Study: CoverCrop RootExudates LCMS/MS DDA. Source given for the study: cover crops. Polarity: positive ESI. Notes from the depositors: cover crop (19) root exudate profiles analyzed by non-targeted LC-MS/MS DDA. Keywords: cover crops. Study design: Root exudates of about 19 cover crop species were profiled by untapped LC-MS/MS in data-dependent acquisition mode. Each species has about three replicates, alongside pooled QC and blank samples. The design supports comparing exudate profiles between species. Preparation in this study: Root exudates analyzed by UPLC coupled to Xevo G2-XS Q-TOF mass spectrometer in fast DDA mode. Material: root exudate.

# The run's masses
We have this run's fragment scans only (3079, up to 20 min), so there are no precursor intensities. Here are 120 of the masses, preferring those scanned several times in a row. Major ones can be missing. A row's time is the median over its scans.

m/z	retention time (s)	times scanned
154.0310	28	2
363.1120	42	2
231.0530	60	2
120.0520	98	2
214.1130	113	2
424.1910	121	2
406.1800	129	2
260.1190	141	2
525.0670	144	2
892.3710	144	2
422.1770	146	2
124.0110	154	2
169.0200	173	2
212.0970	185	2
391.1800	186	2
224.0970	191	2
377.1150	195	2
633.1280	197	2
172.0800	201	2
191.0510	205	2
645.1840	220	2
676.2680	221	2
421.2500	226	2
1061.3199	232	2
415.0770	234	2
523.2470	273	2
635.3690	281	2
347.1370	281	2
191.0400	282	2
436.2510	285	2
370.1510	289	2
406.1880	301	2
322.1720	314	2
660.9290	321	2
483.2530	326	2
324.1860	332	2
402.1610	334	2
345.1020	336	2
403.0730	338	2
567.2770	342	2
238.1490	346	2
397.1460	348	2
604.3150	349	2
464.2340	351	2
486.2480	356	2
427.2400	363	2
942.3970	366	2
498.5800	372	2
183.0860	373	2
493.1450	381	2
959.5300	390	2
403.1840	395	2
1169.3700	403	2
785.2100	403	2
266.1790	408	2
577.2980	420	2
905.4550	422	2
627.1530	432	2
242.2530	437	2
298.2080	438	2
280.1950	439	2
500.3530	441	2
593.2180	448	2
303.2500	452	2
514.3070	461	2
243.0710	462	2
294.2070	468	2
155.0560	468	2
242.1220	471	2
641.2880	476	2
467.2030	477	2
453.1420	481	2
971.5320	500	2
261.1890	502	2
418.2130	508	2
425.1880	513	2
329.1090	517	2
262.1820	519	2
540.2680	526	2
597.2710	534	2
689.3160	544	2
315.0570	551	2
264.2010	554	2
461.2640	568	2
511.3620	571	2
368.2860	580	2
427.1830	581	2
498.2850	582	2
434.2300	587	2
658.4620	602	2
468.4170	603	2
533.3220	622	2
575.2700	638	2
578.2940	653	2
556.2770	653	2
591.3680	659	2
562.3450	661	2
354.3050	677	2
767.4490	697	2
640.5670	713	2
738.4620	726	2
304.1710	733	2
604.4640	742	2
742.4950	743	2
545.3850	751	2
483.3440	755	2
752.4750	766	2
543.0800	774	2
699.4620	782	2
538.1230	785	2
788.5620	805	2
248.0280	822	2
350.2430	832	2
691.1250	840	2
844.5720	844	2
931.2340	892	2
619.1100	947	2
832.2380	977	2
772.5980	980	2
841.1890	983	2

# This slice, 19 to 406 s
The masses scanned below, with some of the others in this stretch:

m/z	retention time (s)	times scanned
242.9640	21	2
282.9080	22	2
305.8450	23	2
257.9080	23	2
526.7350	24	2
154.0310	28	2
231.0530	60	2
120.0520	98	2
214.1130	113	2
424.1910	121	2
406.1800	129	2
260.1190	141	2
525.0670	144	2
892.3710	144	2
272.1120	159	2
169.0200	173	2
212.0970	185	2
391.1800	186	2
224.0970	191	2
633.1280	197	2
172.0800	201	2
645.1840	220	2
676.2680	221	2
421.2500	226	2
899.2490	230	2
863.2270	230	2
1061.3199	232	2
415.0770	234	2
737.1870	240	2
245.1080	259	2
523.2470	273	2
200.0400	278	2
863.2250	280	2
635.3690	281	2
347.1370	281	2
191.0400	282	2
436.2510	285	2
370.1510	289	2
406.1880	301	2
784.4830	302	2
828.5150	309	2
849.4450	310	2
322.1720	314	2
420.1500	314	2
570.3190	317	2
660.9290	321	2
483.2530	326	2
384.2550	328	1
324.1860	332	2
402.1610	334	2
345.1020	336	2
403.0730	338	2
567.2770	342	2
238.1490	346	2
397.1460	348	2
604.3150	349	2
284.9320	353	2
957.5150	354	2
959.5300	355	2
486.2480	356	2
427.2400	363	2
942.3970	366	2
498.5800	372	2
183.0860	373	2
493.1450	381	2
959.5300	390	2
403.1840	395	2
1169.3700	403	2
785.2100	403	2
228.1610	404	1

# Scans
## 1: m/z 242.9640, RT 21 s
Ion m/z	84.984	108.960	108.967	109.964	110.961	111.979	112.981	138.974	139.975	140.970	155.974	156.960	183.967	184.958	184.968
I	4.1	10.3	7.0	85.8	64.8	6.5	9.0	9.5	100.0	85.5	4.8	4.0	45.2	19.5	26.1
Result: Reads as inorganic or metal-containing ion. Confidence 0.80.

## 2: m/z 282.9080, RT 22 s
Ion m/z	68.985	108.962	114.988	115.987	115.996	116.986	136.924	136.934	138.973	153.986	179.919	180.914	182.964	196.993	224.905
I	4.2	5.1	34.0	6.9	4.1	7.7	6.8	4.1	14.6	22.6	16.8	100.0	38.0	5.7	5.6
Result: Reads as inorganic or metal-containing ion. Confidence 0.80.

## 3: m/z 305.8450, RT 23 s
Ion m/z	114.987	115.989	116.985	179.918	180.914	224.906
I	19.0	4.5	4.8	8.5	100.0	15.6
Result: Reads as inorganic or metal-containing ion. Confidence 0.80.

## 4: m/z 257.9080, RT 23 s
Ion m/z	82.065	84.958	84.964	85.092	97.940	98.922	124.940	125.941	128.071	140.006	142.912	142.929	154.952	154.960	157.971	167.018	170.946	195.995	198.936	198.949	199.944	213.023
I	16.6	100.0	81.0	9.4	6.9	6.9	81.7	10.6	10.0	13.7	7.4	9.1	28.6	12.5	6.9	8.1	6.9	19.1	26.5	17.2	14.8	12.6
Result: Reads as inorganic or metal-containing ion. Confidence 0.65.

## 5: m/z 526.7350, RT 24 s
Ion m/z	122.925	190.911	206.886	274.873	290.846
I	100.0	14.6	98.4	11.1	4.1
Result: Reads as inorganic or metal-containing ion. Confidence 0.80.

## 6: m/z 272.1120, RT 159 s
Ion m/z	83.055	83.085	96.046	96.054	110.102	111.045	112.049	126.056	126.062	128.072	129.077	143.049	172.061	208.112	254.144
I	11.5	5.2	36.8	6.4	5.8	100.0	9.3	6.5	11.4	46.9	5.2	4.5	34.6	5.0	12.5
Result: Ion formula probably C12H18NO6+. Confidence 0.71.
Peak assignments: 172.061 C7H10NO4+; 143.049 C10H7O+; 128.072 C6H10NO2+; 126.056 C6H8NO2+; 111.045 C6H7O2+; 96.046 C5H6NO+; 83.085 C6H11+

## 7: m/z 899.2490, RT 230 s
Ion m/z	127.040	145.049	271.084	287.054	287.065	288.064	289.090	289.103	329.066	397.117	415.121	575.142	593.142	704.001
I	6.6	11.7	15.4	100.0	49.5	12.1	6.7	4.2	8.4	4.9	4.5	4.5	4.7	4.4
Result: Ion formula probably C39H47O24+. Confidence 0.57.
Peak assignments: 593.142 C16H33O23+; 575.142 C27H27O14+; 329.066 C17H13O7+; 289.103 C23H13+; 289.090 C12H17O8+; 287.054 C15H11O6+; 271.084 C12H15O7+; 145.049 C6H9O4+; 127.040 C6H7O3+

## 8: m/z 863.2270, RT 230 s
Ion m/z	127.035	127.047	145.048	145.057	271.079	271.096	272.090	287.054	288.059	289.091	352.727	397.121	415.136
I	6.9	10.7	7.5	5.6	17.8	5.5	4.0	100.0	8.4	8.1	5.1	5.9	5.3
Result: Ion formula probably C39H43O22+. Confidence 0.57.
Peak assignments: 289.091 C12H17O8+; 287.054 C15H11O6+; 271.096 C16H15O4+; 271.079 C12H15O7+; 145.048 C6H9O4+

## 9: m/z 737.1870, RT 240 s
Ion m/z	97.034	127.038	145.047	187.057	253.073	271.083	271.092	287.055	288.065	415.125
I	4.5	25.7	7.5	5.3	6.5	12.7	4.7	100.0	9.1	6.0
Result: The ion is C33H37O19+. This scan alone may not settle the call. Confidence 0.94.
Peak assignments: 415.125 C18H23O11+; 287.055 C15H11O6+; 271.083 C12H15O7+; 253.073 C12H13O6+; 127.038 C6H7O3+

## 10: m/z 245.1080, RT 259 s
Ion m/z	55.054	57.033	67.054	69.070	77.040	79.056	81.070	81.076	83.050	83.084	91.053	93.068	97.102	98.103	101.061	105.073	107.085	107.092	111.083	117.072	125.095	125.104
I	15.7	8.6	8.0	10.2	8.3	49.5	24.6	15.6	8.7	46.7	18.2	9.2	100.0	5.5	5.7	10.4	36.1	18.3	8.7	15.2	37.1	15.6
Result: Ion formula probably C9H17N4O2S+. This scan alone may not settle the call. Confidence 0.68.
Peak assignments: 117.072 C6H13S+; 105.073 C5H13S+; 101.061 C5H9O2+; 97.102 C7H13+; 91.053 C7H7+; 83.050 C5H7O+; 81.070 C6H9+; 77.040 C6H5+; 69.070 C5H9+; 67.054 C5H7+; 57.033 C3H5O+; 55.054 C4H7+
Candidates for C9H16N4O2S [M+H]+, with the chance of each: 8-(5-sulfanylidene-2H-tetrazol-1-yl)octanoic acid, O=C(O)CCCCCCCn1[nH]nnc1=S, p=0.24; not listed, p=0.76

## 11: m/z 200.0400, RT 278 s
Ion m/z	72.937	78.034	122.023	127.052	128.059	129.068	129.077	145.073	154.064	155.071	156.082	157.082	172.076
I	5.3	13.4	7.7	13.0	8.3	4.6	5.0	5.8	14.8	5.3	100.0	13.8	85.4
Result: Reads as calcium adduct ion (CaC5H12N4S+). Confidence 0.50.

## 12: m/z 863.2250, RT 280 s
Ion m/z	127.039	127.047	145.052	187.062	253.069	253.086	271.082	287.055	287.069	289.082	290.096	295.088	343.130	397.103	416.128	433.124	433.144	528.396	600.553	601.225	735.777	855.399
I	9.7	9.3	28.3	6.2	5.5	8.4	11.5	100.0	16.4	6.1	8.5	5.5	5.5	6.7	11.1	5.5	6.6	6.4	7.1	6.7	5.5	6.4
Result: Ion formula probably C39H43O22+. Confidence 0.57.
Peak assignments: 433.144 C29H21O4+; 343.130 C23H19O3+; 287.069 C19H11O3+; 287.055 C15H11O6+; 271.082 C12H15O7+; 253.086 C16H13O3+; 253.069 C12H13O6+; 127.039 C6H7O3+
Candidates for C39H43O22 [M]+, with the chance of each: O=C(OCC1OC(OCC2OC(Oc3cc4c(O)cc(O)cc4[o+]c3-c3ccc(O)c(O)c3)C(OC3OCC(O)C(O)C3O)C(O)C2O)C(O)C(O)C1O)c1ccc(O)cc1, p=0.13; not listed, p=0.87

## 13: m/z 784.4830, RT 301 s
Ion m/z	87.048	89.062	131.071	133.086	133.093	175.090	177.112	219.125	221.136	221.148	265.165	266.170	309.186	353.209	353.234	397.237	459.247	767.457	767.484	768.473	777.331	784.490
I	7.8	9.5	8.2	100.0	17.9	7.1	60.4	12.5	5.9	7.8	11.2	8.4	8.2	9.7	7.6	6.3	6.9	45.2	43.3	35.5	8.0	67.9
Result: Tentatively HO-PEG17-OH, OCCOCCOCCOCCOCCOCCOCCOCCOCCOCCOCCOCCOCCOCCOCCOCCOCCO or a related isomer (C34H70O18, [M+NH4]+). Confidence 0.57.
Peak assignments: 784.490 precursor; 767.457 C34H71O18+; 397.237 C25H33O4+; 353.234 C20H33O5+; 353.209 C23H29O3+; 309.186 C21H25O2+; 265.165 C12H25O6+; 177.112 C8H17O4+; 133.086 C6H13O3+; 131.071 C6H11O3+
Candidates for C34H70O18 [M+NH4]+, with the chance of each: HO-PEG17-OH, OCCOCCOCCOCCOCCOCCOCCOCCOCCOCCOCCOCCOCCOCCOCCOCCOCCO, p=0.31; not listed, p=0.69

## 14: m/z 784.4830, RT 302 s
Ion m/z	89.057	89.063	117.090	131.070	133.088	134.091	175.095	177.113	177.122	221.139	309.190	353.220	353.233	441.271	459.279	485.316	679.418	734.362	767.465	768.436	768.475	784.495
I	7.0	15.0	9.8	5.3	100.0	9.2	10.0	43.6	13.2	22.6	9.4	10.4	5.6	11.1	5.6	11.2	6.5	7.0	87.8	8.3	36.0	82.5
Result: The ion is C34H74NO18+. Confidence 0.95. Class: Organooxygen compounds.
Peak assignments: 784.495 precursor; 767.465 C34H71O18+; 459.279 C20H43O11+; 353.233 C20H33O5+; 309.190 C14H29O7+; 221.139 C10H21O5+; 177.113 C8H17O4+; 175.095 C8H15O4+; 131.070 C6H11O3+; 117.090 C6H13O2+

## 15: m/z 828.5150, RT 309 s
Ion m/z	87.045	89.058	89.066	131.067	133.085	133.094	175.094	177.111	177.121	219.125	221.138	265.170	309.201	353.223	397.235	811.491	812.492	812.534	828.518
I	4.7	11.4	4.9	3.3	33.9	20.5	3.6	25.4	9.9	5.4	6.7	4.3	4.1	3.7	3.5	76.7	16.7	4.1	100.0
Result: [M+NH4]+ of C36H74O19; best candidate, uncertain: OCCOCCOCCOCCOCCOCCOCCOCCOCCOCCOCCOCCOCCOCCOCCOCCOCCOCCO. Confidence 0.59. Class: Organooxygen compounds.
Peak assignments: 828.518 precursor; 811.491 C36H75O19+; 397.235 C25H33O4+; 353.223 C27H29+; 221.138 C10H21O5+; 177.111 C8H17O4+; 133.085 C6H13O3+; 89.058 C4H9O2+; 87.045 C4H7O2+
Candidates for C36H74O19 [M+NH4]+, with the chance of each: OCCOCCOCCOCCOCCOCCOCCOCCOCCOCCOCCOCCOCCOCCOCCOCCOCCOCCO, p=0.59; not listed, p=0.41

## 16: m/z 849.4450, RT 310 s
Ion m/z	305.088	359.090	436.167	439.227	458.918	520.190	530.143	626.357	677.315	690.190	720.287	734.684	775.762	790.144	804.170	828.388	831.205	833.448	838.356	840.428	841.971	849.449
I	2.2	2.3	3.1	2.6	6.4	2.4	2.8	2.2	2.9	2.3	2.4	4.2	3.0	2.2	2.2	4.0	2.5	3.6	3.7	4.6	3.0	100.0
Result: Elutes with scan 15, and the two masses fit one molecule, C36H74O19, as [M+NH4]+ there and [M+K]+ here. The ion is then C36H74KO19+.

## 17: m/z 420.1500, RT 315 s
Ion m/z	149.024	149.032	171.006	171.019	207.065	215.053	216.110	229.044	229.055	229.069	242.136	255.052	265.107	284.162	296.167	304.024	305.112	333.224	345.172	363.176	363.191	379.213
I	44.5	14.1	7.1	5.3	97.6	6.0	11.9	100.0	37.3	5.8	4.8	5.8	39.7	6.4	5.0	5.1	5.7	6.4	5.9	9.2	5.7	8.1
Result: Ion formula probably C17H26NO11+. Confidence 0.54.
Peak assignments: 265.107 C14H17O5+; 255.052 C11H11O7+; 229.069 C10H13O6+; 229.055 C6H13O9+; 215.053 C9H11O6+; 207.065 C11H11O4+; 149.024 C8H5O3+

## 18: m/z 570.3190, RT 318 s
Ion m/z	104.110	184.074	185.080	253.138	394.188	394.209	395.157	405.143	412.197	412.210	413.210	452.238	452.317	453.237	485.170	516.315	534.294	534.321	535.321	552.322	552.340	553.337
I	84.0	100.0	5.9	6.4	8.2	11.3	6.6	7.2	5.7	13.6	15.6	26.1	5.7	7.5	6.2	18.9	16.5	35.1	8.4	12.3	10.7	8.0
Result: Likely formula C29H48NO8P ([M+H]+, ion C29H49NO8P+). Confidence 0.86. Class: Glycerophospholipids.
Peak assignments: 534.294 C29H45NO6P+; 453.237 C24H38O6P+; 413.210 C21H34O6P+; 412.210 C17H35NO8P+; 185.080 C9H13O4+; 184.074 C5H15NO4P+

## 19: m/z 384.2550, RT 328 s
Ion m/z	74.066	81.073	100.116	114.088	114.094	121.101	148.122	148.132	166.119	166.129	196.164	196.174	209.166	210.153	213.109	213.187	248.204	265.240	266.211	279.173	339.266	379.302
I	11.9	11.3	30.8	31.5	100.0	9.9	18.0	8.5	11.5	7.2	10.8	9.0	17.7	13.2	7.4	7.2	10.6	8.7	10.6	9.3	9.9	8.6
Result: Ion formula probably C24H34NO3+. Much of the strong signal is not assigned to this ion.

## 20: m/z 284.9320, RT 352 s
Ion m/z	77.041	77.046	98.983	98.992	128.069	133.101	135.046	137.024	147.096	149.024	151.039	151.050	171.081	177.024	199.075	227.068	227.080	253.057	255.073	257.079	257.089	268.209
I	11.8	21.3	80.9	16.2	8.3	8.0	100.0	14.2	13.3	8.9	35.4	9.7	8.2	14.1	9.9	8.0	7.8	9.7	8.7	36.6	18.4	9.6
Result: Reads as inorganic or metal-containing ion. This scan alone may not settle the call. Confidence 0.71.

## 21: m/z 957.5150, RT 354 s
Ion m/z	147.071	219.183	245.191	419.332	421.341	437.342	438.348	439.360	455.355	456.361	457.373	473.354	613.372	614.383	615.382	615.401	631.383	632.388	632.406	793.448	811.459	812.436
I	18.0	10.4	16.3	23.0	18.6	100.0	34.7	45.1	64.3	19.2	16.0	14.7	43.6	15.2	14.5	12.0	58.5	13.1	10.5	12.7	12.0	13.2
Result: Ion formula probably C48H77O19+. Confidence 0.57.
Peak assignments: 811.459 C46H67O12+; 631.383 C36H55O9+; 615.401 C29H59O13+; 613.372 C36H53O8+; 455.355 C30H47O3+; 439.360 C30H47O2+; 437.342 C30H45O2+; 419.332 C30H43O+; 245.191 C17H25O+

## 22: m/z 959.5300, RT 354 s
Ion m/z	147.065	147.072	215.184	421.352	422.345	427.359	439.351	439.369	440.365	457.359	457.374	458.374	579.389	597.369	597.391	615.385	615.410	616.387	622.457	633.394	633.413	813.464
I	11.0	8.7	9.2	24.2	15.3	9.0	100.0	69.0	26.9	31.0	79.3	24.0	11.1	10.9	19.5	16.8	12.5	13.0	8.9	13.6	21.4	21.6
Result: Ion formula probably C48H79O19+. The call may need more than this one scan. Much of the strong signal is not assigned to this ion.

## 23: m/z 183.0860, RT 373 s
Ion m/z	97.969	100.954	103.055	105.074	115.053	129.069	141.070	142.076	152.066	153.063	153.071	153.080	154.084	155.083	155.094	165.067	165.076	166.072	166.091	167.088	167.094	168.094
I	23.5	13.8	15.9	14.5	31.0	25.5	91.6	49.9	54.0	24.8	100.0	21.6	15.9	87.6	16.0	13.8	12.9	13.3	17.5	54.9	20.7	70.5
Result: Ion formula probably C6H15O6+. Much of the strong signal is not assigned to this ion.

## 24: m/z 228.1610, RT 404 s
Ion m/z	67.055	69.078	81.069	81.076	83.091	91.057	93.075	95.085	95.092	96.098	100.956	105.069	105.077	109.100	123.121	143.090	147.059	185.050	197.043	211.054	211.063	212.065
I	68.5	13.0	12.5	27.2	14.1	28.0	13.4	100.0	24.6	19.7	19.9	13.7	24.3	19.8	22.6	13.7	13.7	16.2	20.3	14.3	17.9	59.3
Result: Ion formula probably C12H22NO3+. This scan alone may not settle the call. Much of the strong signal is not assigned to this ion.

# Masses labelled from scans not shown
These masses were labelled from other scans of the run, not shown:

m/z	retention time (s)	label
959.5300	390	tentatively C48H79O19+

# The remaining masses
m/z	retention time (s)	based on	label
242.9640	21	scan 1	probably an inorganic or metal-containing ion
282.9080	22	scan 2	probably an inorganic or metal-containing ion
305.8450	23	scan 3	probably an inorganic or metal-containing ion
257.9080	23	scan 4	probably an inorganic or metal-containing ion
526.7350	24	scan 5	probably an inorganic or metal-containing ion
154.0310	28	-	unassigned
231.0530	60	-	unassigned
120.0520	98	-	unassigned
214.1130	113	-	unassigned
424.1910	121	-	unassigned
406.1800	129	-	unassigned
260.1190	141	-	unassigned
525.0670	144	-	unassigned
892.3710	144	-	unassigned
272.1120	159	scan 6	tentatively C12H18NO6+
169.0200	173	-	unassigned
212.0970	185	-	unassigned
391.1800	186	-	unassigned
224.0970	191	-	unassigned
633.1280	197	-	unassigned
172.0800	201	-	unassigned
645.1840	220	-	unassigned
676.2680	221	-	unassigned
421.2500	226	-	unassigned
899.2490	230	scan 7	tentatively C39H47O24+
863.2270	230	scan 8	tentatively C39H43O22+
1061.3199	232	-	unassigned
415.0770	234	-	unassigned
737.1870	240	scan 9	probably C33H37O19+
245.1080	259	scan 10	tentatively C9H17N4O2S+
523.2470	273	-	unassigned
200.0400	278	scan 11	probably a calcium adduct ion
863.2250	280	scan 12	tentatively C39H43O22+
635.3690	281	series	probably an ethoxylated polymer, one of a series 44.026 Da apart in neutral mass
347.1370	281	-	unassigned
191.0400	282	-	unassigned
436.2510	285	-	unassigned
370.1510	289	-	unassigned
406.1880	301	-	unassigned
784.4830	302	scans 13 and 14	tentatively HO-PEG17-OH or an isomer, C34H70O18 [M+NH4]+, usually a lab contaminant
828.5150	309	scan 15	tentatively OCCOCCOCCOCCOCCOCCOCCOCCOCCOCCOCCOCCOCCOCCOCCOCCOCCOCCO, C36H74O19 [M+NH4]+, usually a lab contaminant
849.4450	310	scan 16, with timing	probably [M+K]+ of the molecule that gives 828.5150 (C36H74O19), usually a lab contaminant
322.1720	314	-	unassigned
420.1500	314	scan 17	tentatively C17H26NO11+
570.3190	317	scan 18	probably C29H48NO8P [M+H]+
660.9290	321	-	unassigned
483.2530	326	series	probably an ethoxylated polymer, one of a series 44.026 Da apart in neutral mass
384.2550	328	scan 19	tentatively C24H34NO3+ (the spectrum may be mixed)
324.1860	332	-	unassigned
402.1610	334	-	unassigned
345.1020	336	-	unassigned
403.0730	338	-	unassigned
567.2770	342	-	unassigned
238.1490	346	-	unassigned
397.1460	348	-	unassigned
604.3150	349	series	probably an ethoxylated polymer, one of a series 44.026 Da apart in neutral mass
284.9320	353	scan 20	probably an inorganic or metal-containing ion
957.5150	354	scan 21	tentatively C48H77O19+
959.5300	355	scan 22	tentatively C48H79O19+ (the spectrum may be mixed)
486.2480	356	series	probably an ethoxylated polymer, one of a series 44.026 Da apart in neutral mass
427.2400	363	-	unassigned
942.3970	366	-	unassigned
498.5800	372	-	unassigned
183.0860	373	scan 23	tentatively C6H15O6+ (the spectrum may be mixed)
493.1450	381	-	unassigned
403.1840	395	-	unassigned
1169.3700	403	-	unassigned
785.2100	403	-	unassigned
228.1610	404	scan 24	tentatively C12H22NO3+ (the spectrum may be mixed)

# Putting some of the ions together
- At 309 s, 2 masses probably come from one molecule, tentatively OCCOCCOCCOCCOCCOCCOCCOCCOCCOCCOCCOCCOCCOCCOCCOCCOCCOCCO (C36H74O19), usually a lab contaminant: 828.5150 [M+NH4]+ and 849.4450 [M+K]+.